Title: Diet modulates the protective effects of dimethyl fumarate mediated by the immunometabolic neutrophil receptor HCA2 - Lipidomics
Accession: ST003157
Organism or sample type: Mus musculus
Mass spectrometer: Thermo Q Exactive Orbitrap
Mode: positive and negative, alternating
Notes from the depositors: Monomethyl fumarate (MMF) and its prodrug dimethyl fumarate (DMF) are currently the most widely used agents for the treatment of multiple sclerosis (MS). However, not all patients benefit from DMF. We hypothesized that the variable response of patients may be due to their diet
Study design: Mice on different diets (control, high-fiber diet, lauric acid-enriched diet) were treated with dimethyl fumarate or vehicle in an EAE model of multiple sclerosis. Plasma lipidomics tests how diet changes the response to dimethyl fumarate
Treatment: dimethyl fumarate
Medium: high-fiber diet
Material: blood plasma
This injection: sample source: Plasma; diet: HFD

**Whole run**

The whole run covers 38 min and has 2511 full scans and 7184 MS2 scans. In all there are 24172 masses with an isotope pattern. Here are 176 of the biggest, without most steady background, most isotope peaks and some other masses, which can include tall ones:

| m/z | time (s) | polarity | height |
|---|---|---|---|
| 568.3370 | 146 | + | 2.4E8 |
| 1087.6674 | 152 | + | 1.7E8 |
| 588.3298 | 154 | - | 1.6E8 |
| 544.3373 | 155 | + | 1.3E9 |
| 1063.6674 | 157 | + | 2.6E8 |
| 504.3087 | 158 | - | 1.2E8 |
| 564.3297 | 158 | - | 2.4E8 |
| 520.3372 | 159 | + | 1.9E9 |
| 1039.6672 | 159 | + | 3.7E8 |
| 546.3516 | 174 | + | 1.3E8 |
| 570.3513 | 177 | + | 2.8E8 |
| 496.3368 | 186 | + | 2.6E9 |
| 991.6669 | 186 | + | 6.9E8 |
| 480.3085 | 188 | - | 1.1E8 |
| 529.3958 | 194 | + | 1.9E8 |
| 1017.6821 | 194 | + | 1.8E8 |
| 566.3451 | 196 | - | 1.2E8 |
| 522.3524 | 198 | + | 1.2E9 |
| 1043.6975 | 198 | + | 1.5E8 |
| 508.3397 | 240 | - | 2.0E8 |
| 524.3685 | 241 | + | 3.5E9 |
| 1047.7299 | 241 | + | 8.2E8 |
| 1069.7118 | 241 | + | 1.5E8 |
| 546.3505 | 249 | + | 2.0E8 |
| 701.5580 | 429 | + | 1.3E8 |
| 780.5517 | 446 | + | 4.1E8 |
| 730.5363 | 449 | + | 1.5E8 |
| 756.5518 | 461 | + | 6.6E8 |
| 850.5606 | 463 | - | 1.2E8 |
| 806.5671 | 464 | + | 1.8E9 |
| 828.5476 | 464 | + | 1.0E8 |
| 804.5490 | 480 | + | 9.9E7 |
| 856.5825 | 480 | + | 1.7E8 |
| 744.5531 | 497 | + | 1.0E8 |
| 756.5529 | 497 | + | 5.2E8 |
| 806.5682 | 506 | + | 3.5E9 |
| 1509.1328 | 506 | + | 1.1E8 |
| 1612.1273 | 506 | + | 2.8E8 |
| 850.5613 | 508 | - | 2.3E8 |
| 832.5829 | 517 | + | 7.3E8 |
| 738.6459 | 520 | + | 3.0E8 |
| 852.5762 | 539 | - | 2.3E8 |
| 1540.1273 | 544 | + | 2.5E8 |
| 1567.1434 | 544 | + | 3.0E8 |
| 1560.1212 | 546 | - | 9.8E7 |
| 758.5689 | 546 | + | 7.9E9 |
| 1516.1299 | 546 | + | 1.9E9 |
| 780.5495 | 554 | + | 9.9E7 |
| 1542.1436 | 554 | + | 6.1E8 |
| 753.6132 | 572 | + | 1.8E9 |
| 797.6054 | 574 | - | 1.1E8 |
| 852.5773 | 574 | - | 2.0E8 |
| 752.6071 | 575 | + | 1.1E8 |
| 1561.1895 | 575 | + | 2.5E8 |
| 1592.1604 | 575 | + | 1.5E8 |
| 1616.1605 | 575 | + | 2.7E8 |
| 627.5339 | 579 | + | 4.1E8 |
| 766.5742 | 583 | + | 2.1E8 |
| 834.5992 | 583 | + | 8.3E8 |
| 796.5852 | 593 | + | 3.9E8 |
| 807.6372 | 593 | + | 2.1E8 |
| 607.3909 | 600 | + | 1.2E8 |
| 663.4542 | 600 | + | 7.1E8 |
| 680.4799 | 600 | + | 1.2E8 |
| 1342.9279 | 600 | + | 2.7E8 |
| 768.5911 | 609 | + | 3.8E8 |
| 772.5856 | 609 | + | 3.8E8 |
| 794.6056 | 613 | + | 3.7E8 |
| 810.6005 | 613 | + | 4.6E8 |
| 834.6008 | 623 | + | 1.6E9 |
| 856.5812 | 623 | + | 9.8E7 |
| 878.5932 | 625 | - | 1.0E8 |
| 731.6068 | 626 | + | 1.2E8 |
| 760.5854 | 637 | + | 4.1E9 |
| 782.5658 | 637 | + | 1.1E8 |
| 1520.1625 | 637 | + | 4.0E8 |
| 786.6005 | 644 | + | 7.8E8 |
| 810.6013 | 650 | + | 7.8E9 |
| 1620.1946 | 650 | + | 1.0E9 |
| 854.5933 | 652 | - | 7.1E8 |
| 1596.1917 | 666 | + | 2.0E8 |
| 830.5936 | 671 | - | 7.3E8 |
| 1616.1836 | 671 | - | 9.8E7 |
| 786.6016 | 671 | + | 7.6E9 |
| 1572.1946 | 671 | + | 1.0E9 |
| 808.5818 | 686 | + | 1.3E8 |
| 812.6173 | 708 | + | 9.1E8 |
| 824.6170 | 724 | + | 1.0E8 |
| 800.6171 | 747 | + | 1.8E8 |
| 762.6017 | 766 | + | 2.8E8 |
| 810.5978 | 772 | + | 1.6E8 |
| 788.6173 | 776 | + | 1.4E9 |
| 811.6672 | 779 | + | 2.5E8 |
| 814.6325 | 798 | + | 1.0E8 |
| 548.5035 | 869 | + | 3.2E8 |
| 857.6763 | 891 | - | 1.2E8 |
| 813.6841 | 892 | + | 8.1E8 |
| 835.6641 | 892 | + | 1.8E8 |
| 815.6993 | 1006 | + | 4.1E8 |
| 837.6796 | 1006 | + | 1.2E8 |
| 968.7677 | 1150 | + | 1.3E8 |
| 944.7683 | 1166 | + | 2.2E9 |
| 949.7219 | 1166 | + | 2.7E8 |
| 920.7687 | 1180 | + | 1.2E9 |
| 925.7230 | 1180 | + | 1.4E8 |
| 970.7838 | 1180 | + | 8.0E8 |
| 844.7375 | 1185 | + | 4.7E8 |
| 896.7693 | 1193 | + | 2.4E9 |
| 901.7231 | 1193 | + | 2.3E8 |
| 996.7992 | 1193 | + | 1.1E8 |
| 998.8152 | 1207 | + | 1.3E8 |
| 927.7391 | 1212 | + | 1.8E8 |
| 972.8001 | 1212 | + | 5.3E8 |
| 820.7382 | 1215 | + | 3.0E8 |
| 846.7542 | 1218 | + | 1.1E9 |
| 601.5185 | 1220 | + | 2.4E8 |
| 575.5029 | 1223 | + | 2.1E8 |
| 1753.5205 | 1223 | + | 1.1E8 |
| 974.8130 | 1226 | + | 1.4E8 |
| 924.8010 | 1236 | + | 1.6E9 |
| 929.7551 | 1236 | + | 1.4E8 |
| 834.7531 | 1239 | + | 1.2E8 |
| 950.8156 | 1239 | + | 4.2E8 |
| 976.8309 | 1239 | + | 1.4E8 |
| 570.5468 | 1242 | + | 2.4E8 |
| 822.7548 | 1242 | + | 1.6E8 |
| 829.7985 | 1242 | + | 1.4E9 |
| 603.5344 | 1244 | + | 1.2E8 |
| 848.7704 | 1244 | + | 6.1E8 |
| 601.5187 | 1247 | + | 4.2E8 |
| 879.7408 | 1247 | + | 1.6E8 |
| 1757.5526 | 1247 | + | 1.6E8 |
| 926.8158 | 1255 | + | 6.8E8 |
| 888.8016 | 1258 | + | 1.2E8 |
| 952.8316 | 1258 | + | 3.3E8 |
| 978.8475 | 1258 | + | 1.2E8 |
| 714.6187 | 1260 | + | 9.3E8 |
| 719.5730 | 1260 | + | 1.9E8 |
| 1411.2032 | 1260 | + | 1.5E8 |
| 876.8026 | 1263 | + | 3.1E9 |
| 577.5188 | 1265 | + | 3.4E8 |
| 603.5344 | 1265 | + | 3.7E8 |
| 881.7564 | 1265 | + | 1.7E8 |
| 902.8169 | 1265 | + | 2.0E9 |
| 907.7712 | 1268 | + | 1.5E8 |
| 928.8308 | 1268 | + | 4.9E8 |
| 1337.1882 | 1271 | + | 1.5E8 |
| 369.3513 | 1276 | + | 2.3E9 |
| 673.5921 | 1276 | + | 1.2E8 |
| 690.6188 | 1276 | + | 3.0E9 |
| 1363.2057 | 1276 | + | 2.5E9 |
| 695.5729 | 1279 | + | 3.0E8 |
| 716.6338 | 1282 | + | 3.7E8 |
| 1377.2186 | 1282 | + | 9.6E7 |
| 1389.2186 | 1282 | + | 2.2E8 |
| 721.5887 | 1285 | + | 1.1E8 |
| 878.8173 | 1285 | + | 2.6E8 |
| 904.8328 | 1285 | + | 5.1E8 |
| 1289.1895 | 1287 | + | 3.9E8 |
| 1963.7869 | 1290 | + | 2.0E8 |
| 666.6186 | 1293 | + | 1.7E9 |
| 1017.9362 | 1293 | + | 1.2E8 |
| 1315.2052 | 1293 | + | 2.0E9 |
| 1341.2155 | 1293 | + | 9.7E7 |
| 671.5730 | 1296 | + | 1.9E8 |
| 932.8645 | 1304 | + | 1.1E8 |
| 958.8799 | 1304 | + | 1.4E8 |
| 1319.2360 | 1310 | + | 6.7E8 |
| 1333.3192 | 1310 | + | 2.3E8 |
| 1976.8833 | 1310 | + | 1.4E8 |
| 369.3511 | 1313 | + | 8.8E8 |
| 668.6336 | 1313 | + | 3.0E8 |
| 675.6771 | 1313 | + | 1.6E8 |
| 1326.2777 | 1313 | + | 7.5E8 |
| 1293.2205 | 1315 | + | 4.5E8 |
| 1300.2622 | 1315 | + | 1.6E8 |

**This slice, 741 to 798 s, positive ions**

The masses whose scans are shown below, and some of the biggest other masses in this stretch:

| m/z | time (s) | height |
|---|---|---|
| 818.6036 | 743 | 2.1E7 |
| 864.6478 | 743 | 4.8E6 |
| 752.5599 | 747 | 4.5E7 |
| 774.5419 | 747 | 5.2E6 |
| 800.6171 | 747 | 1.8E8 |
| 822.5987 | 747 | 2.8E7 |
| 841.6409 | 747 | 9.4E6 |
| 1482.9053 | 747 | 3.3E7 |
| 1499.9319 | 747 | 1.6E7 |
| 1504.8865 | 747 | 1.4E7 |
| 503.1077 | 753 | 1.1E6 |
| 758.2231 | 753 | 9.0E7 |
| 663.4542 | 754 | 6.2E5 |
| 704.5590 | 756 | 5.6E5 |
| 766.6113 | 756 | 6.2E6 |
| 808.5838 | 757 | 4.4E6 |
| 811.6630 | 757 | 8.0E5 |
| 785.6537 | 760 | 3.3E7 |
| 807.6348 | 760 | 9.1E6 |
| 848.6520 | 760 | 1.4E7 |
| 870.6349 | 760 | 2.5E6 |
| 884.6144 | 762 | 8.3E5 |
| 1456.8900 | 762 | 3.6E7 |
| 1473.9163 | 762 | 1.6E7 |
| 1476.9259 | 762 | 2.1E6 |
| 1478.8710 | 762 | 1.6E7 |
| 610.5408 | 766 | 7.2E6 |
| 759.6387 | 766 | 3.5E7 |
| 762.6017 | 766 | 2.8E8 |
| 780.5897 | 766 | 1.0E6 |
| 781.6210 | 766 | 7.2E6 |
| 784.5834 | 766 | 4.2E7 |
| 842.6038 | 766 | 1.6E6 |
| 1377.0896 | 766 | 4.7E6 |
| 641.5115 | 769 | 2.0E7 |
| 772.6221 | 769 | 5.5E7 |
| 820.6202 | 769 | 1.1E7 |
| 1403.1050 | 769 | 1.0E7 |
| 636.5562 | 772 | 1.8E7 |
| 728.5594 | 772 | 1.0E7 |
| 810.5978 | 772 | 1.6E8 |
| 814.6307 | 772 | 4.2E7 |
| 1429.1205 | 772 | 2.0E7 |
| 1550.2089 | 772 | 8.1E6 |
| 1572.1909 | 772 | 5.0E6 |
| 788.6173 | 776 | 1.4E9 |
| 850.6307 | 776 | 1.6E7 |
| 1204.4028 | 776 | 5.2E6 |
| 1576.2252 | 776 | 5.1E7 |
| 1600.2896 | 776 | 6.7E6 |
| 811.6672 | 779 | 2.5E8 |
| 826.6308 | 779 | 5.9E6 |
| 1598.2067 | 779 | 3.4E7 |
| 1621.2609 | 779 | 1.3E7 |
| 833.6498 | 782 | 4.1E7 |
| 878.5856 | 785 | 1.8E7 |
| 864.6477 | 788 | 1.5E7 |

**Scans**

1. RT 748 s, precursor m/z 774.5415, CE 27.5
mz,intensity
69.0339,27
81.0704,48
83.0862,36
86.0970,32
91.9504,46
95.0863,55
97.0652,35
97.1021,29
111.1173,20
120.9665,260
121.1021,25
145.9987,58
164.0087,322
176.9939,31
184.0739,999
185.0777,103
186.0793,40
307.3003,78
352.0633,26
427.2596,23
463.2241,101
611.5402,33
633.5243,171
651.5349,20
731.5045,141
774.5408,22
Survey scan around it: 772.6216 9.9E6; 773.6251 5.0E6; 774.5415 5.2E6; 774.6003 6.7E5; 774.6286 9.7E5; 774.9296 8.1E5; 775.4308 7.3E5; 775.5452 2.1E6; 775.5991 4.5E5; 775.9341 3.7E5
The ion is C43H78NNaO7P+. Estimated probability 0.91. Likely class: Glycerophospholipids. Another ion of the same compound would help confirm this.
Peak assignments: 774.5408 precursor | 731.5045 C41H73NaO7P+ loss of C2H5N | 463.2241 C23H37NaO6P+ | 164.0087 C2H8NNaO4P+ | 145.9987 C2H6NNaO3P+ | 95.0863 C7H11+ | 81.0704 C6H9+

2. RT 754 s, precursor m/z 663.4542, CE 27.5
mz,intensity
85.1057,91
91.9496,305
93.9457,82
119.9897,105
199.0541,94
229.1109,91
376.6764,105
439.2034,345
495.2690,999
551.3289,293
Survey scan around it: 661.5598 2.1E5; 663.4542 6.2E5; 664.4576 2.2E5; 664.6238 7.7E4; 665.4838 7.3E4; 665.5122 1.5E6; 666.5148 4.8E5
[M+H]+ of C42H63O4P, probably Tris(2,4-di-tert-butylphenyl)phosphate, CC(C)(C)c1ccc(OP(=O)(Oc2ccc(C(C)(C)C)cc2C(C)(C)C)Oc2ccc(C(C)(C)C)cc2C(C)(C)C)c(C(C)(C)C)c1. Estimated probability 0.75.
Peak assignments: 551.3289 C34H48O4P+ loss of C8H16 | 495.2690 C30H40O4P+ loss of C12H24 | 439.2034 C26H32O4P+
Possible structures for C42H63O4P [M+H]+ (probability): 0.75 Tris(2,4-di-tert-butylphenyl)phosphate, CC(C)(C)c1ccc(OP(=O)(Oc2ccc(C(C)(C)C)cc2C(C)(C)C)Oc2ccc(C(C)(C)C)cc2C(C)(C)C)c(C(C)(C)C)c1 | 0.04 tris(3,5-ditert-butylphenyl) phosphate, CC(C)(C)c1cc(OP(=O)(Oc2cc(C(C)(C)C)cc(C(C)(C)C)c2)Oc2cc(C(C)(C)C)cc(C(C)(C)C)c2)cc(C(C)(C)C)c1 | 0.21 none of these

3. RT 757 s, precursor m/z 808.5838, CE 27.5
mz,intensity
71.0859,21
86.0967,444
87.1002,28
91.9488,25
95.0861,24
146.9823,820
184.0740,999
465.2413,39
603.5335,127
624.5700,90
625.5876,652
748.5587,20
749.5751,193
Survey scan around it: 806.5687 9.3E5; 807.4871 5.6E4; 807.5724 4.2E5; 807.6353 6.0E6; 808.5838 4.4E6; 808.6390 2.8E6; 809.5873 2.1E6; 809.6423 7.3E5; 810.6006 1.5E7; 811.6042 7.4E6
Best ion formula, uncertain: C44H84NNaO8P+. Estimated probability 0.74. Likely class: Glycerophospholipids. A better scan would help confirm this.
Peak assignments: 146.9823 C2H5NaO4P+ | 86.0967 C5H12N+

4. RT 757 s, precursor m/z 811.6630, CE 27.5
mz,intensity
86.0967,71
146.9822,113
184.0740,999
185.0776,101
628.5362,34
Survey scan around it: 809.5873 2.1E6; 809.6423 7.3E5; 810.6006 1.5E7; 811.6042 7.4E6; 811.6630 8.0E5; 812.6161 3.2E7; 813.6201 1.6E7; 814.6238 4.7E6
[M+H]+ of SM 42:3;O2, C47H91N2O6P. Estimated probability 0.95.
Peak assignments: 184.0740 C5H15NO4P+ | 86.0967 C5H12N+

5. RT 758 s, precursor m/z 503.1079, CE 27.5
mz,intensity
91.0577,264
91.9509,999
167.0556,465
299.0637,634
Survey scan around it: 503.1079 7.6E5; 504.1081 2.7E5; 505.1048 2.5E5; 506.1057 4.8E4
Likely siloxane background ion. A better scan would help confirm this. Estimated probability 0.93.

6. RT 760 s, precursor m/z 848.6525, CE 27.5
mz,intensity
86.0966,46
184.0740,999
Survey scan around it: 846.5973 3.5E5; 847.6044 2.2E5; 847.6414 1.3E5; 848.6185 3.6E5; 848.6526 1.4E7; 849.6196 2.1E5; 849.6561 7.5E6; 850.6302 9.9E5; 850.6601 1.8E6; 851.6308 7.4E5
Level 3: PC O-42:6 | C50H90NO7P | [M+H]+.
Peak assignments: 184.0740 C5H15NO4P+ | 86.0966 C5H12N+

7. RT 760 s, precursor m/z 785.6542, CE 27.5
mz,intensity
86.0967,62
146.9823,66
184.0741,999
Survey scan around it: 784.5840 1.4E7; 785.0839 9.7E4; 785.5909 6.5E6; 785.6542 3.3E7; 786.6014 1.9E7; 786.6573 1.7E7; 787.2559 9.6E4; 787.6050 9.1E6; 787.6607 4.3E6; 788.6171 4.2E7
[M+H]+ of SM 40:2;O2, C45H89N2O6P. Estimated probability 0.94.
Peak assignments: 184.0741 C5H15NO4P+ | 86.0967 C5H12N+

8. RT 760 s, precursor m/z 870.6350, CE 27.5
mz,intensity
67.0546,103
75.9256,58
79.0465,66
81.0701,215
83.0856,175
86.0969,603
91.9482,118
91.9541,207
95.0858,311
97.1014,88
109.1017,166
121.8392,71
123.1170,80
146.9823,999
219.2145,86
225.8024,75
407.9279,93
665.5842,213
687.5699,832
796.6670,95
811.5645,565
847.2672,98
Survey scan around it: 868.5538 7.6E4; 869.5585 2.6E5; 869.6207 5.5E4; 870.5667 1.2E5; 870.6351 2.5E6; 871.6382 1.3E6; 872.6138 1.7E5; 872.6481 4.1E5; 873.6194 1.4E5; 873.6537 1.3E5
Appears at about the same time as scan 6, and together they fit one molecule, C50H90NO7P, as [M+H]+ there and [M+Na]+ here. Tentatively the lipid PC O-42:6 (C50H90NO7P, [M+Na]+). Estimated probability 0.57.
Peak assignments: 811.5645 C47H81NaO7P+ loss of C3H9N | 146.9823 C2H5NaO4P+ | 123.1170 C9H15+ | 109.1017 C8H13+ | 97.1014 C7H13+ | 95.0858 C7H11+ | 86.0969 C5H12N+ | 83.0856 C6H11+ | 81.0701 C6H9+ | 67.0546 C5H7+

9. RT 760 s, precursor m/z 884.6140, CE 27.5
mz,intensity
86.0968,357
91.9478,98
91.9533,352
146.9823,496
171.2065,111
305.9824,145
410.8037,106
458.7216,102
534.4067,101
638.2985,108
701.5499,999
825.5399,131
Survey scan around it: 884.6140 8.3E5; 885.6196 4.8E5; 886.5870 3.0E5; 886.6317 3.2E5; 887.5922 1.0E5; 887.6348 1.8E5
Likely formula C50H88NO8P ([M+Na]+, ion C50H88NNaO8P+). A better scan would help confirm this. Estimated probability 0.91.
Peak assignments: 825.5399 C47H79NaO8P+ loss of C3H9N | 146.9823 C2H5NaO4P+ | 86.0968 C5H12N+

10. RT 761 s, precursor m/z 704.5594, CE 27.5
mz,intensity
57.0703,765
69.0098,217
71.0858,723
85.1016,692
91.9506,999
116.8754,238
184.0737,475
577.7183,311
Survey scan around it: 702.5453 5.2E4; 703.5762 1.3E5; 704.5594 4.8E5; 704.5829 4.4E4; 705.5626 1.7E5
Best ion formula, uncertain: C39H79NO7P+. Estimated probability 0.65.
Peak assignments: 184.0737 C5H15NO4P+ | 85.1016 C6H13+ | 71.0858 C5H11+ | 57.0703 C4H9+

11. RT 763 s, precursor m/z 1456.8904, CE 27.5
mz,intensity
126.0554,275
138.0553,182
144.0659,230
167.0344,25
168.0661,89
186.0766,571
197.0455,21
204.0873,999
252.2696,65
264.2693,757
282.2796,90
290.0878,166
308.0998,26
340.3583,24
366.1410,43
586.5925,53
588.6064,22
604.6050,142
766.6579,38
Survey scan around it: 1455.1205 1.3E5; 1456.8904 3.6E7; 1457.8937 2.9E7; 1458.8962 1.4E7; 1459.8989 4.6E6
Likely formula C71H129N3O27 ([M+H]+, ion C71H130N3O27+). Estimated probability 0.88. Likely class: Sphingolipids.
Peak assignments: 366.1410 C14H24NO10+ | 290.0878 C11H16NO8+ | 282.2796 C18H36NO+ | 264.2693 C18H34N+ | 252.2696 C17H34N+ | 204.0873 C8H14NO5+ | 186.0766 C8H12NO4+ | 168.0661 C8H10NO3+ | 144.0659 C6H10NO3+ | 138.0553 C7H8NO2+ | 126.0554 C6H8NO2+
Possible structures for C71H129N3O27 [M+H]+ (probability): 0.46 CCCCCCCCCCCCCC=CC(O)C(COC1OC(CO)C(OC2OC(CO)C(OC3OC(CO)C(O)C(O)C3NC(C)=O)C(OC3(C(=O)O)CC(O)C(NC(=O)CO)C(C(O)C(O)CO)O3)C2O)C(O)C1O)NC(=O)CCCCCCCCCCCCCCCCCCCCC | 0.54 none of these

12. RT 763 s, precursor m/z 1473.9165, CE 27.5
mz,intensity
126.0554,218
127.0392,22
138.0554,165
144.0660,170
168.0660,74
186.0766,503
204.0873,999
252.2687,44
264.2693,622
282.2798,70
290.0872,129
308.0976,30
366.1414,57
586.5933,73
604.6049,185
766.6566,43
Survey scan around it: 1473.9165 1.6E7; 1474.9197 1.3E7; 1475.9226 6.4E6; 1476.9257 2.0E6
Elutes with scan 11, and the two masses fit one molecule, C71H129N3O27, as [M+H]+ there and [M+NH4]+ here. That would make the ion C71H133N4O27+.
Peak assignments: 366.1414 C14H24NO10+ | 290.0872 C11H16NO8+ | 282.2798 C18H36NO+ | 264.2693 C18H34N+ | 252.2687 C17H34N+ | 204.0873 C8H14NO5+ | 186.0766 C8H12NO4+ | 168.0660 C8H10NO3+ | 144.0660 C6H10NO3+ | 138.0554 C7H8NO2+ | 126.0554 C6H8NO2+

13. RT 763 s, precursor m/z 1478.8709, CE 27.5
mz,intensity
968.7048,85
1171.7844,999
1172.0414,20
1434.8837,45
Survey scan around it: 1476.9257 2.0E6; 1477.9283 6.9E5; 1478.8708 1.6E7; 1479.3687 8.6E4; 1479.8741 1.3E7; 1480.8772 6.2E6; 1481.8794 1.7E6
Appears at about the same time as scan 11, and together they fit one molecule, C71H129N3O27, as [M+H]+ there and [M+Na]+ here. So this ion is probably C71H129N3NaO27+.
Peak assignments: 1434.8837 C70H129N3NaO25+ loss of CO2
Possible structures for C71H129N3O27 [M+Na]+ (probability): 0.46 CCCCCCCCCCCCCC=CC(O)C(COC1OC(CO)C(OC2OC(CO)C(OC3OC(CO)C(O)C(O)C3NC(C)=O)C(OC3(C(=O)O)CC(O)C(NC(=O)CO)C(C(O)C(O)CO)O3)C2O)C(O)C1O)NC(=O)CCCCCCCCCCCCCCCCCCCCC | 0.54 none of these

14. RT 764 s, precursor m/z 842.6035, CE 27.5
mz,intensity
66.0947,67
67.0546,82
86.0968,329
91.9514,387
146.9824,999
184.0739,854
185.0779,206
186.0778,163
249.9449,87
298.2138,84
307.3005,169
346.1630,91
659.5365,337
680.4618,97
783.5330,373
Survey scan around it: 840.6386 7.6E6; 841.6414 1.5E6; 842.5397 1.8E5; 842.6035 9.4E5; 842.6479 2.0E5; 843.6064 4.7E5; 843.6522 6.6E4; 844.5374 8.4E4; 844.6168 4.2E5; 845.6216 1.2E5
Likely formula C48H86NO7P ([M+Na]+, ion C48H86NNaO7P+). Estimated probability 0.73. Likely class: Glycerophospholipids.
Peak assignments: 783.5330 C45H77NaO7P+ loss of C3H9N | 680.4618 C36H68NNaO7P+ loss of C12H18 | 146.9824 C2H5NaO4P+ | 86.0968 C5H12N+ | 67.0546 C5H7+

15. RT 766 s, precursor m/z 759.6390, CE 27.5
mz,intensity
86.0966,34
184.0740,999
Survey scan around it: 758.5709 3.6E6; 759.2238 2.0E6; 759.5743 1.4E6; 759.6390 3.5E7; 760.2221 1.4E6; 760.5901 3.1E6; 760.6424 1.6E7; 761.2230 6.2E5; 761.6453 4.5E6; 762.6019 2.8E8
Likely formula C43H87N2O6P ([M+H]+, ion C43H88N2O6P+). Estimated probability 0.97.
Peak assignments: 184.0740 C5H15NO4P+

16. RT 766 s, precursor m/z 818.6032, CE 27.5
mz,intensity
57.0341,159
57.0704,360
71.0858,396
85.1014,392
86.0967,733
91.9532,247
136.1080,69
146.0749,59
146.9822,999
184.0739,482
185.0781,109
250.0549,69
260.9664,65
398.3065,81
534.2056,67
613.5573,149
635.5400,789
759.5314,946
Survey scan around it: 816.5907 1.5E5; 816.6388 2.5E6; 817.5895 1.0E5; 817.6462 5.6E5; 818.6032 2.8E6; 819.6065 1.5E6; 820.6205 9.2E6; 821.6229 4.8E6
Likely formula C46H86NO7P ([M+Na]+, ion C46H86NNaO7P+). Estimated probability 0.89.
Peak assignments: 759.5314 C43H77NaO7P+ loss of C3H9N | 146.9822 C2H5NaO4P+ | 86.0967 C5H12N+ | 85.1014 C6H13+ | 71.0858 C5H11+ | 57.0704 C4H9+ | 57.0341 C3H5O+

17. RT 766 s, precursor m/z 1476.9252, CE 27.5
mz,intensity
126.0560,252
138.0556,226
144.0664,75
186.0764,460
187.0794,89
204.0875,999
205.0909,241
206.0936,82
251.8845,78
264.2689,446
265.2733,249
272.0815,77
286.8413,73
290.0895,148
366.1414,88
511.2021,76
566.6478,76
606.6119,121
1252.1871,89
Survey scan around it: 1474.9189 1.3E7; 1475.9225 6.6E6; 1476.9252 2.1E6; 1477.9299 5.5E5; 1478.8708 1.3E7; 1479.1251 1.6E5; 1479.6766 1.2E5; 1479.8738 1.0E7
Fragments with one fitting formula: 144.0664 C6H10NO3+, 126.0560 C6H8NO2+.

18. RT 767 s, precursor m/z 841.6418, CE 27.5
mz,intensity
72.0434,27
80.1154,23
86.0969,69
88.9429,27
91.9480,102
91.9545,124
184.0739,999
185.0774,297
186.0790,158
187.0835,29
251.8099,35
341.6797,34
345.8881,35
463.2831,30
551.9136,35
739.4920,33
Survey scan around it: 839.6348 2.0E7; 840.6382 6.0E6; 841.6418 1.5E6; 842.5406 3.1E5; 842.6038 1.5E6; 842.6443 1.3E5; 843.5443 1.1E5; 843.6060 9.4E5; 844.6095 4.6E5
Best ion formula, uncertain: C47H90N2O8P+.
Peak assignments: 184.0739 C5H15NO4P+ | 86.0969 C5H12N+

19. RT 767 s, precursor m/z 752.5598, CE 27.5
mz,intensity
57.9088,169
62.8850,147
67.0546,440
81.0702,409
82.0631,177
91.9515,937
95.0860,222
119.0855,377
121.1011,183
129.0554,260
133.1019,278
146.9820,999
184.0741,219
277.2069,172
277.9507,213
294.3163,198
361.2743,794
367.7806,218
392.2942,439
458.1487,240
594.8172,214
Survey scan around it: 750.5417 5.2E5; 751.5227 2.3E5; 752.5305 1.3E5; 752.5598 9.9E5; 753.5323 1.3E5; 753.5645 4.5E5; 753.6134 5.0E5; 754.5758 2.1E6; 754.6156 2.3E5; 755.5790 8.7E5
The ion is C43H79NO7P+. Estimated probability 0.95. Likely class: Glycerophospholipids.
Peak assignments: 361.2743 C23H37O3+ | 294.3163 C20H40N+ | 184.0741 C5H15NO4P+ | 133.1019 C10H13+ | 129.0554 C6H9O3+ | 121.1011 C9H13+ | 119.0855 C9H11+ | 95.0860 C7H11+ | 81.0702 C6H9+ | 67.0546 C5H7+

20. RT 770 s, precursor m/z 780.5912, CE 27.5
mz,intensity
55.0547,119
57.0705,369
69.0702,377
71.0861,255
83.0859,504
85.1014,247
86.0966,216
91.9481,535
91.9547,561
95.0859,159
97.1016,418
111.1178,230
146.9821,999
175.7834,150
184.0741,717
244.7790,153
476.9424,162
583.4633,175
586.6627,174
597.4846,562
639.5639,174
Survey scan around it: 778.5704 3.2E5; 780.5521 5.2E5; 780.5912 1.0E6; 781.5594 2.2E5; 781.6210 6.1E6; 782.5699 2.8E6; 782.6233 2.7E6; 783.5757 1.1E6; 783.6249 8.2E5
Best ion formula, uncertain: C45H83NO7P+. Estimated probability 0.81. Likely class: Glycerophospholipids. A better scan would help confirm this.
Peak assignments: 597.4846 C32H70O7P+ loss of C13H13N | 184.0741 C5H15NO4P+ | 111.1178 C8H15+ | 97.1016 C7H13+ | 95.0859 C7H11+ | 86.0966 C5H12N+ | 85.1014 C6H13+ | 83.0859 C6H11+ | 71.0861 C5H11+ | 69.0702 C5H9+ | 57.0705 C4H9+ | 55.0547 C4H7+

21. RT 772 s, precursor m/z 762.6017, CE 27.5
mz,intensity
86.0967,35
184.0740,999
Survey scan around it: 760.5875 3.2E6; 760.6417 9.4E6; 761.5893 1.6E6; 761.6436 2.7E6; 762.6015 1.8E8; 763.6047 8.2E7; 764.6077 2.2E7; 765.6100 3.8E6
[M+H]+ of PC 34:0, C42H84NO8P. Estimated probability 0.93.
Peak assignments: 184.0740 C5H15NO4P+

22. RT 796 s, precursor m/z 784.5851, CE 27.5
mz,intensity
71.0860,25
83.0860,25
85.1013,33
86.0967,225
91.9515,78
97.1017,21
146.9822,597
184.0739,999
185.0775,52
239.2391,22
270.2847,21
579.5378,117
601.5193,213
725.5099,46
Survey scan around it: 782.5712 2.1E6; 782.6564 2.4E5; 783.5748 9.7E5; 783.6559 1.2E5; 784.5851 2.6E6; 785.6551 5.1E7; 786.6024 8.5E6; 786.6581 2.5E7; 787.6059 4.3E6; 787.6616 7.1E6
This mass peaks at the same time as that of scan 21, and together they fit one molecule, C42H84NO8P, as [M+H]+ there and [M+Na]+ here. So this ion is probably C42H84NNaO8P+.
Peak assignments: 725.5099 C39H75NaO8P+ loss of C3H9N | 146.9822 C2H5NaO4P+ | 86.0967 C5H12N+

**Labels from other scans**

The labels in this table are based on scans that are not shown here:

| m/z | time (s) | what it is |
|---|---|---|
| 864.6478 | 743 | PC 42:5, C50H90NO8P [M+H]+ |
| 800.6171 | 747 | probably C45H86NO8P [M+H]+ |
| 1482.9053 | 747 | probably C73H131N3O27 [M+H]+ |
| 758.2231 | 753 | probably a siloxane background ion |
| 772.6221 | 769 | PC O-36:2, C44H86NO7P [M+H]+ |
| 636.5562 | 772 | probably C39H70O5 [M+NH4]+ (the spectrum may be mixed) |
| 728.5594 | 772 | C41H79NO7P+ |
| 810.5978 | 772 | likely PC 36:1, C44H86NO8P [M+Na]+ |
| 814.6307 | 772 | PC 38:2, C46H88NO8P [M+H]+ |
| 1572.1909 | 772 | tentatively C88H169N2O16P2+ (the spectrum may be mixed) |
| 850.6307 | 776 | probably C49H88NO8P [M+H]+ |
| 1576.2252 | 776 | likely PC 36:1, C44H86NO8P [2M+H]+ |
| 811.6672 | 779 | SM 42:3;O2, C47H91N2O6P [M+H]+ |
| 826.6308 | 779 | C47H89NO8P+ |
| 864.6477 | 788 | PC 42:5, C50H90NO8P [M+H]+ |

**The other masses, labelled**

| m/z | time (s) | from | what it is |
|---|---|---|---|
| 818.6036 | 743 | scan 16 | probably C46H86NO7P [M+Na]+ |
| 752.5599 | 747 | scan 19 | C43H79NO7P+ |
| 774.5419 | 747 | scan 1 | probably C43H78NNaO7P+ |
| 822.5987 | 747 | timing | probably [M+Na]+ of the molecule that gives 800.6171 (C45H86NO8P) |
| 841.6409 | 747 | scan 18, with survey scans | probably an isotope peak of 838.6321, and not the ion that its scan alone suggests |
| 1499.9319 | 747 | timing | probably [M+NH4]+ of the molecule that gives 1482.9053 (C73H131N3O27) |
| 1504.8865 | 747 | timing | probably [M+Na]+ of the molecule that gives 1482.9053 (C73H131N3O27) |
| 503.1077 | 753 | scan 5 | probably a siloxane background ion |
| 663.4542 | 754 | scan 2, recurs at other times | likely Tris(2,4-di-tert-butylphenyl)phosphate, C42H63O4P [M+H]+, usually a lab contaminant (perhaps background, or a peak's tail) |
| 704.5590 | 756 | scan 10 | tentatively C39H79NO7P+ |
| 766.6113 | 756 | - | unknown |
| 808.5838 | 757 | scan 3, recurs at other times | tentatively C44H84NNaO8P+ (perhaps background, or a peak's tail) |
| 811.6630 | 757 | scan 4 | SM 42:3;O2, C47H91N2O6P [M+H]+ |
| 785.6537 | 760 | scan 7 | SM 40:2;O2, C45H89N2O6P [M+H]+ |
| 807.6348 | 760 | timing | probably [M+Na]+ of the molecule that gives 785.6537 (SM 40:2;O2) |
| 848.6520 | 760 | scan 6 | PC O-42:6, C50H90NO7P [M+H]+ |
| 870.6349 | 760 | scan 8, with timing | probably [M+Na]+ of the molecule that gives 848.6520 (PC O-42:6) |
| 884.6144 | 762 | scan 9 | probably C50H88NO8P [M+Na]+ |
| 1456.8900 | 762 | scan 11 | probably C71H129N3O27 [M+H]+ |
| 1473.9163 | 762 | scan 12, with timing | probably [M+NH4]+ of the molecule that gives 1456.8900 (C71H129N3O27) |
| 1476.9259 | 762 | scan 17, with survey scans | probably an isotope peak of 1473.9163 |
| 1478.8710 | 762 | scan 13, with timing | probably [M+Na]+ of the molecule that gives 1456.8900 (C71H129N3O27) |
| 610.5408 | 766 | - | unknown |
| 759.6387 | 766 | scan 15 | probably C43H87N2O6P [M+H]+ |
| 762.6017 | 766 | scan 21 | PC 34:0, C42H84NO8P [M+H]+ |
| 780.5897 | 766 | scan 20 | tentatively C45H83NO7P+ |
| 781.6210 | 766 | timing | probably [M+Na]+ of the molecule that gives 759.6387 (C43H87N2O6P) |
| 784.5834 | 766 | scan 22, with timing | probably [M+Na]+ of the molecule that gives 762.6017 (PC 34:0) |
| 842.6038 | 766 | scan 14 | probably C48H86NO7P [M+Na]+ |
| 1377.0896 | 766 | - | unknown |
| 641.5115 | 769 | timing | probably [M+Na]+ of the molecule that gives 636.5562 (C39H70O5) |
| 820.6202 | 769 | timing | probably [M+H]+ of the molecule that gives 842.6038 (C48H86NO7P) |
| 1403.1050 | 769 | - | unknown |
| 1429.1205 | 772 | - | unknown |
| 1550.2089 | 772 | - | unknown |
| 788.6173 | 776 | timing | probably [M+H]+ of the molecule that gives 810.5978 (likely PC 36:1) |
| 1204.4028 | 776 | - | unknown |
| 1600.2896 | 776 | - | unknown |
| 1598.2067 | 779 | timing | probably [2M+Na]+ of the molecule that gives 1576.2252 (likely PC 36:1) |
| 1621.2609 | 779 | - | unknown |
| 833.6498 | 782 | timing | probably [M+Na]+ of the molecule that gives 811.6672 (SM 42:3;O2) |
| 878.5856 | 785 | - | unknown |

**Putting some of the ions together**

- At 747 s, 2 masses probably come from one molecule, C45H86NO8P: 800.6171 [M+H]+ and 822.5987 [M+Na]+.
- At 747 s, 3 masses probably come from one molecule, C73H131N3O27: 1482.9053 [M+H]+, 1504.8865 [M+Na]+ and 1499.9319 [M+NH4]+.
- At 760 s, 2 masses probably come from one molecule, SM 40:2;O2 (C45H89N2O6P): 785.6537 [M+H]+ and 807.6348 [M+Na]+.
- At 760 s, 2 masses probably come from one molecule, PC O-42:6 (C50H90NO7P): 848.6520 [M+H]+ and 870.6349 [M+Na]+.
- At 762 s, 3 masses probably come from one molecule, C71H129N3O27: 1456.8900 [M+H]+, 1478.8710 [M+Na]+ and 1473.9163 [M+NH4]+.
- At 766 s, 2 masses probably come from one molecule, PC 34:0 (C42H84NO8P): 762.6017 [M+H]+ and 784.5834 [M+Na]+.
- At 766 s, 2 masses probably come from one molecule, C43H87N2O6P: 759.6387 [M+H]+ and 781.6210 [M+Na]+.
- At 766 s, 2 masses probably come from one molecule, C48H86NO7P: 842.6038 [M+Na]+ and 820.6202 [M+H]+.
- At 772 s, 2 masses probably come from one molecule, likely PC 36:1 (C44H86NO8P): 810.5978 [M+Na]+ and 788.6173 [M+H]+.
- At 772 s, 2 masses probably come from one molecule, C39H70O5: 636.5562 [M+NH4]+ and 641.5115 [M+Na]+.
- At 776 s, 2 masses probably come from one molecule, likely PC 36:1 (C44H86NO8P): 1576.2252 [2M+H]+ and 1598.2067 [2M+Na]+.
- At 779 s, 2 masses probably come from one molecule, SM 42:3;O2 (C47H91N2O6P): 811.6672 [M+H]+ and 833.6498 [M+Na]+.